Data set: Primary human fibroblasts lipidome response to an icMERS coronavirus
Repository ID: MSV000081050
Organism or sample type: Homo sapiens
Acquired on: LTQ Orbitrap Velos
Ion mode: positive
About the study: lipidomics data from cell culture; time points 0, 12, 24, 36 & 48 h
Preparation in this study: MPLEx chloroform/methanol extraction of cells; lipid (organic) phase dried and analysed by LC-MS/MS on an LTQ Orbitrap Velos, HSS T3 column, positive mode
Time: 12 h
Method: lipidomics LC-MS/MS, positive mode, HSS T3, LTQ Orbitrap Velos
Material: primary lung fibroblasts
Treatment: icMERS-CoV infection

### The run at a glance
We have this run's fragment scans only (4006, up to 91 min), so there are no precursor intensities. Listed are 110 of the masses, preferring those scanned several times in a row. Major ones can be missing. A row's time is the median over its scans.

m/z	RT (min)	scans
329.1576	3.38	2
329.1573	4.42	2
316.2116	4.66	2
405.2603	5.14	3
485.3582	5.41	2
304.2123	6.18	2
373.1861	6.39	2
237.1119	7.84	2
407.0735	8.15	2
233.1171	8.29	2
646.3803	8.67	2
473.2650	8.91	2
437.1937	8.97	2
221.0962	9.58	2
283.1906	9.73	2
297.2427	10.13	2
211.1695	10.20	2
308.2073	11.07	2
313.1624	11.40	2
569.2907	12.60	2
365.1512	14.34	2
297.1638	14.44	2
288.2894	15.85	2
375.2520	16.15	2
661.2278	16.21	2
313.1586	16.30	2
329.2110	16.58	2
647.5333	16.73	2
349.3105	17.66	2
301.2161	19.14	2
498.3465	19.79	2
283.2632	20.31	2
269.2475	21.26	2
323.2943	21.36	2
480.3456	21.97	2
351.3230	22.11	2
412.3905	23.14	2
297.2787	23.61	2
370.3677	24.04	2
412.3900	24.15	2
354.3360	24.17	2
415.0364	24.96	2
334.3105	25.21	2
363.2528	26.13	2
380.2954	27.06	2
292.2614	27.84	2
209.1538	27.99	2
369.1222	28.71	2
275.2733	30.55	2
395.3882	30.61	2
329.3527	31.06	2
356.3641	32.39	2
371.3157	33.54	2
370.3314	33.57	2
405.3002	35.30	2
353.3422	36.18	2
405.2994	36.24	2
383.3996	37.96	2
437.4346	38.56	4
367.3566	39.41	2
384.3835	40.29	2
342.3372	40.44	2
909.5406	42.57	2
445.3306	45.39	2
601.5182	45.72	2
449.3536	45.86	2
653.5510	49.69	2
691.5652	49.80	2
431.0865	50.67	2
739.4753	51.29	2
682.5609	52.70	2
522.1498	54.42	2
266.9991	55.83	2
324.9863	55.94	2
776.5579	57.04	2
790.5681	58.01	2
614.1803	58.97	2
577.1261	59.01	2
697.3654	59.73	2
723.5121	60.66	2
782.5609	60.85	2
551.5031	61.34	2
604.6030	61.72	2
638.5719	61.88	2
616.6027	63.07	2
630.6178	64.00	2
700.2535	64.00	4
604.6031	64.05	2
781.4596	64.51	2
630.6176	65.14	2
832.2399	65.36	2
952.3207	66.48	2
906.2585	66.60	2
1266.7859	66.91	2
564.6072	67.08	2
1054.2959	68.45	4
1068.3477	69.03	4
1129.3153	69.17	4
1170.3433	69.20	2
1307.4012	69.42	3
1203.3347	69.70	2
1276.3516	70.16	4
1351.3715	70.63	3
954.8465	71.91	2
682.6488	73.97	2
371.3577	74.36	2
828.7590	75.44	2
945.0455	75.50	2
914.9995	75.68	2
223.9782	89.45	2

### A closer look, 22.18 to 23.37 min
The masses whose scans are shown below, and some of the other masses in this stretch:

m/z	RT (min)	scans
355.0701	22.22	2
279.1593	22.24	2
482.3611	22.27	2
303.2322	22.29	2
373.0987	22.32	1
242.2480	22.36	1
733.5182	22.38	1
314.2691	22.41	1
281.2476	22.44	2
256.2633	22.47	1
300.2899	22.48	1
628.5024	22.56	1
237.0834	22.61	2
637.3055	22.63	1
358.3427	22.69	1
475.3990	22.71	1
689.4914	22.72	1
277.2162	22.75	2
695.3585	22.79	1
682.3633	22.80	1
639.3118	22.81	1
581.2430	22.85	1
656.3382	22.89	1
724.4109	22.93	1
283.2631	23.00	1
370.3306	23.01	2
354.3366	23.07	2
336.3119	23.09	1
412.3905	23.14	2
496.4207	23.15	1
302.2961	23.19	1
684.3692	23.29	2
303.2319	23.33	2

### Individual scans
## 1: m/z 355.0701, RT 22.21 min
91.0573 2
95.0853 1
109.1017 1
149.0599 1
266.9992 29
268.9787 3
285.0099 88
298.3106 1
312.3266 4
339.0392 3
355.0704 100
Likely siloxane background ion.

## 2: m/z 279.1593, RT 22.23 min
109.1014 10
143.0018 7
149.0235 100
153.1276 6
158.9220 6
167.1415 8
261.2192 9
[M+H]+ of C16H22O4; a weak lead is Dibutyl phthalate, CCCCOC(=O)c1ccccc1C(=O)OCCCC or something close to it. Class: Benzene and substituted derivatives.
Peak formulas, by exact mass: 109.1014 C8H13+ (C8H10O4 lost) | 149.0235 C8H5O3+ (C8H18O lost) | 153.1276 C10H17O+ (C6H6O3 lost)

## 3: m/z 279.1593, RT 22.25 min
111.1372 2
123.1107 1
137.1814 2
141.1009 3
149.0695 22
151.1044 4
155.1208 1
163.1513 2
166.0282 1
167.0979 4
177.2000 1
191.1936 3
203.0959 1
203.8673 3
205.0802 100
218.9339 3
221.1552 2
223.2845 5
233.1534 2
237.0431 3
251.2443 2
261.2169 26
The ion is C16H23O4+. This scan alone may not settle the call. Some main peaks are unassigned, so the spectrum may be mixed.

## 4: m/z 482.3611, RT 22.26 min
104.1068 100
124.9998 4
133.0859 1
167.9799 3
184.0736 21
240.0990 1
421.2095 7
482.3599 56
Probably LPC O-16:0, C24H52NO6P, as [M+H]+.
Peak formulas, by exact mass: 104.1068 C5H14NO+ | 184.0736 C5H15NO4P+ | 482.3599 C24H53NO6P+ (precursor)

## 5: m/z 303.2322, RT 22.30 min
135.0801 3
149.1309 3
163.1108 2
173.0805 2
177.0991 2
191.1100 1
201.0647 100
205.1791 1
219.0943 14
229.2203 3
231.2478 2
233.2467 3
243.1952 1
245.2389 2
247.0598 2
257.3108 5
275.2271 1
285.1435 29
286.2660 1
The ion is C20H31O2+. This scan alone may not settle the call. Some main peaks are unassigned, so the spectrum may be mixed.

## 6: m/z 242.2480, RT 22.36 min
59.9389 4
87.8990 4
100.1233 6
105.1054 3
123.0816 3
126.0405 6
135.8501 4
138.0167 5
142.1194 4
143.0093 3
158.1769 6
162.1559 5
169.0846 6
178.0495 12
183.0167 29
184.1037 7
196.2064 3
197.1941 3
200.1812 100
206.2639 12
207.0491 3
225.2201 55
Best ion formula, uncertain: C15H32NO+. Some main peaks are unassigned, so the spectrum may be mixed.

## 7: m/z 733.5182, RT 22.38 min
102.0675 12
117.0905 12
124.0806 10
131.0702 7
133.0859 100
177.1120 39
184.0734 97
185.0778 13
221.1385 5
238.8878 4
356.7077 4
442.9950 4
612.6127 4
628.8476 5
By mass alone: 133.0859 C6H13O3+, 131.0702 C6H11O3+.

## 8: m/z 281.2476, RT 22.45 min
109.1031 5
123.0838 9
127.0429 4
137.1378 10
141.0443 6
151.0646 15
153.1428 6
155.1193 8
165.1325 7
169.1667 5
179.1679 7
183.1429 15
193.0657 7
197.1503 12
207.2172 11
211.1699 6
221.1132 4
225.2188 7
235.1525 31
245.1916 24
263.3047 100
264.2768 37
Best ion formula, uncertain: C18H33O2+. Some main peaks are unassigned, so the spectrum may be mixed.

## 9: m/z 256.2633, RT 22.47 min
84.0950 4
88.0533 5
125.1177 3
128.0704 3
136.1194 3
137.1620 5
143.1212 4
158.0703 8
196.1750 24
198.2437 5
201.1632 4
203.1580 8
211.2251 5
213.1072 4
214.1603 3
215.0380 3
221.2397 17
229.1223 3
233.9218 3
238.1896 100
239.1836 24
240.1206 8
Best ion formula, uncertain: C16H34NO+. This scan alone may not settle the call. Some main peaks are unassigned, so the spectrum may be mixed.

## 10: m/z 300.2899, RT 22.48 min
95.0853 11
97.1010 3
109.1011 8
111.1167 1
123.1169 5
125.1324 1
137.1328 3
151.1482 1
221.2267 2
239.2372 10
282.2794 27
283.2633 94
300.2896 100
Likely Palmitoylethanolamide, CCCCCCCCCCCCCCCC(=O)NCCO or a close isomer (C18H37NO2, [M+H]+). Class: Organonitrogen compounds.
Peak formulas, by exact mass: 95.0853 C7H11+ | 109.1011 C8H13+ | 123.1169 C9H15+ | 239.2372 C16H31O+ (C2H7NO lost) | 282.2794 C18H36NO+ (H2O lost) | 283.2633 C18H35O2+ (NH3 lost) | 300.2896 C18H38NO2+ (precursor)

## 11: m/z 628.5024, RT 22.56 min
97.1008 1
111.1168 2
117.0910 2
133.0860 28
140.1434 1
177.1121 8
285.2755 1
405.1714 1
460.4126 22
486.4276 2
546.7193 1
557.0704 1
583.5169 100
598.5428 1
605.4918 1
Best ion formula, uncertain: C32H70NO10+. Some main peaks are unassigned, so the spectrum may be mixed.

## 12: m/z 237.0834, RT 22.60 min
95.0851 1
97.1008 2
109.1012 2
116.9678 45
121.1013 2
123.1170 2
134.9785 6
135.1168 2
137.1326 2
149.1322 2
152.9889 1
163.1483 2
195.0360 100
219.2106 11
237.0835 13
Likely inorganic or metal-containing ion.

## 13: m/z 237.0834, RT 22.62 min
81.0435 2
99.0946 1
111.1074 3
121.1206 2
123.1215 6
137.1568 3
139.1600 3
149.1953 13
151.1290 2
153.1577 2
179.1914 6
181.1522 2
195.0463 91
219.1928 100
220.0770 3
Likely inorganic or metal-containing ion. This scan alone may not settle the call.

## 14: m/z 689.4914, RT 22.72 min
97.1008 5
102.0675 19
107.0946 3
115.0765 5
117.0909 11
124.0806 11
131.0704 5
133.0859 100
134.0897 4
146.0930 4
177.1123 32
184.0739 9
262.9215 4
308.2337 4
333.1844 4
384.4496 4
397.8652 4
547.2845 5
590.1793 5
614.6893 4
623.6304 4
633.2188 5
By mass alone: 133.0859 C6H13O3+, 117.0909 C6H13O2+, 97.1008 C7H13+.

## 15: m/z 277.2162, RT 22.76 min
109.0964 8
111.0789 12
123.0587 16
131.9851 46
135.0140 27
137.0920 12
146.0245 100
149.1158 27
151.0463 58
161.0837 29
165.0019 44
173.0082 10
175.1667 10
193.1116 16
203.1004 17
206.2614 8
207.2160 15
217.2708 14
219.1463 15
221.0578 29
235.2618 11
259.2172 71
The ion is C18H29O2+. This scan alone may not settle the call. Some main peaks are unassigned, so the spectrum may be mixed.

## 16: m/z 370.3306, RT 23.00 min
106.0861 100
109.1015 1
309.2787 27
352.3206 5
Probably FA 18:1 amide of diethanolamine, C22H43NO3, as [M+H]+.
Peak formulas, by exact mass: 106.0861 C4H12NO2+ | 309.2787 C20H37O2+ (C2H7NO lost) | 352.3206 C22H42NO2+ (H2O lost)

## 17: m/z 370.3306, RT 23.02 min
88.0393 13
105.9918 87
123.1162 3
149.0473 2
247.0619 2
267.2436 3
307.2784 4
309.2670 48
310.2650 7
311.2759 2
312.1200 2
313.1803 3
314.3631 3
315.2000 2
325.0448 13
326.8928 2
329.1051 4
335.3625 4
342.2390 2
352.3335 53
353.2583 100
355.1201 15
The ion is C22H44NO3+. This scan alone may not settle the call. Some main peaks are unassigned, so the spectrum may be mixed.

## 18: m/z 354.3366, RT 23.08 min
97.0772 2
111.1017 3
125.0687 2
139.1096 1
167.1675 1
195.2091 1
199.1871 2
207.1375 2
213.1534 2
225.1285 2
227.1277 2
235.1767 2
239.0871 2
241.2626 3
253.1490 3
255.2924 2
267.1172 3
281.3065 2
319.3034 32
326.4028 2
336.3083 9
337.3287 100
Best ion formula, uncertain: C22H44NO2+. Some main peaks are unassigned, so the spectrum may be mixed.

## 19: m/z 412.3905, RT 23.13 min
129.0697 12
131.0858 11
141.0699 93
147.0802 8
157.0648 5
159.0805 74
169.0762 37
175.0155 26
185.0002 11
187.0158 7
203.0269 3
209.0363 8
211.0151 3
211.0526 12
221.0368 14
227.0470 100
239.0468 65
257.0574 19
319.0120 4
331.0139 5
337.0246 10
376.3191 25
By mass alone: 141.0699 C11H9+, 131.0858 C10H11+, 129.0697 C10H9+.

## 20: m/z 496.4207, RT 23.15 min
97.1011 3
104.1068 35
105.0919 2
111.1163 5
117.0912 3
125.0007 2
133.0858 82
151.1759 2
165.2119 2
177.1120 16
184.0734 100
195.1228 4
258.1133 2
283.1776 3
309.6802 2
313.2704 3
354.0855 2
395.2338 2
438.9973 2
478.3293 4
By mass alone: 133.0858 C6H13O3+, 104.1068 C5H14NO+.

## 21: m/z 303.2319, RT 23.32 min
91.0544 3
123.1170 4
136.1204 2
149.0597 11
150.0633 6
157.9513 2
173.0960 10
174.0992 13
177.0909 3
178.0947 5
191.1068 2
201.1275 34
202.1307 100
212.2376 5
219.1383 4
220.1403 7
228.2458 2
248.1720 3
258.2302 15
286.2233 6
Best ion formula, uncertain: C20H31O2+. Some main peaks are unassigned, so the spectrum may be mixed.

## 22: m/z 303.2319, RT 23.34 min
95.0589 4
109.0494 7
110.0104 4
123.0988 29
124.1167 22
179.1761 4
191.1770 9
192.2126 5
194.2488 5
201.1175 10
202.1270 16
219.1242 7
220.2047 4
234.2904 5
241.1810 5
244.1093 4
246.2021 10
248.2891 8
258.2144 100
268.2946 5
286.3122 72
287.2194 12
The ion is C20H31O2+. This scan alone may not settle the call. Some main peaks are unassigned, so the spectrum may be mixed.

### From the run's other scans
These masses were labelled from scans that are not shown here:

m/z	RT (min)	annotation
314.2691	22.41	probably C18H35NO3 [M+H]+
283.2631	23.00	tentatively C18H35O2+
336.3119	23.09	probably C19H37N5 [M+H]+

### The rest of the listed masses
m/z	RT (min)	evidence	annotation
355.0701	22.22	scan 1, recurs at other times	probably a siloxane background ion (perhaps background, or a peak's tail)
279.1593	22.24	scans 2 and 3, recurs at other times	tentatively Dibutyl phthalate or an isomer, C16H22O4 [M+H]+, usually a lab contaminant (perhaps background, or a peak's tail)
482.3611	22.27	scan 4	likely LPC O-16:0, C24H52NO6P [M+H]+
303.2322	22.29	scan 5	probably C20H31O2+ (the spectrum may be mixed)
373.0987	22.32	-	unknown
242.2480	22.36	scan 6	tentatively C15H32NO+ (the spectrum may be mixed)
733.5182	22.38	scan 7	unknown
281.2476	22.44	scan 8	tentatively C18H33O2+ (the spectrum may be mixed)
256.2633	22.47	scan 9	tentatively C16H34NO+ (the spectrum may be mixed)
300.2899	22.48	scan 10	likely Palmitoylethanolamide or an isomer, C18H37NO2 [M+H]+
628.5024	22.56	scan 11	tentatively C32H70NO10+ (the spectrum may be mixed)
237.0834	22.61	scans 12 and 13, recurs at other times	probably an inorganic or metal-containing ion (perhaps background, or a peak's tail)
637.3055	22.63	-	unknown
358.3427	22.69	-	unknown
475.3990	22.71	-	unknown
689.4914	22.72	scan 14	unknown
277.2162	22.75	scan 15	probably C18H29O2+ (the spectrum may be mixed)
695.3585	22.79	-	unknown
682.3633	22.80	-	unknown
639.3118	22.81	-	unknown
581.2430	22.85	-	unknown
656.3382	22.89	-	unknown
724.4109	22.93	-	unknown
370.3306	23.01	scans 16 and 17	likely FA 18:1 amide of diethanolamine, C22H43NO3 [M+H]+, usually a lab contaminant
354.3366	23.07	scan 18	tentatively C22H44NO2+ (the spectrum may be mixed)
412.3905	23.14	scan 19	unknown
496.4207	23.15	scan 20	unknown
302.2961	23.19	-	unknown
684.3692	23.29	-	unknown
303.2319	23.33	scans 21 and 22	tentatively C20H31O2+ (the spectrum may be mixed)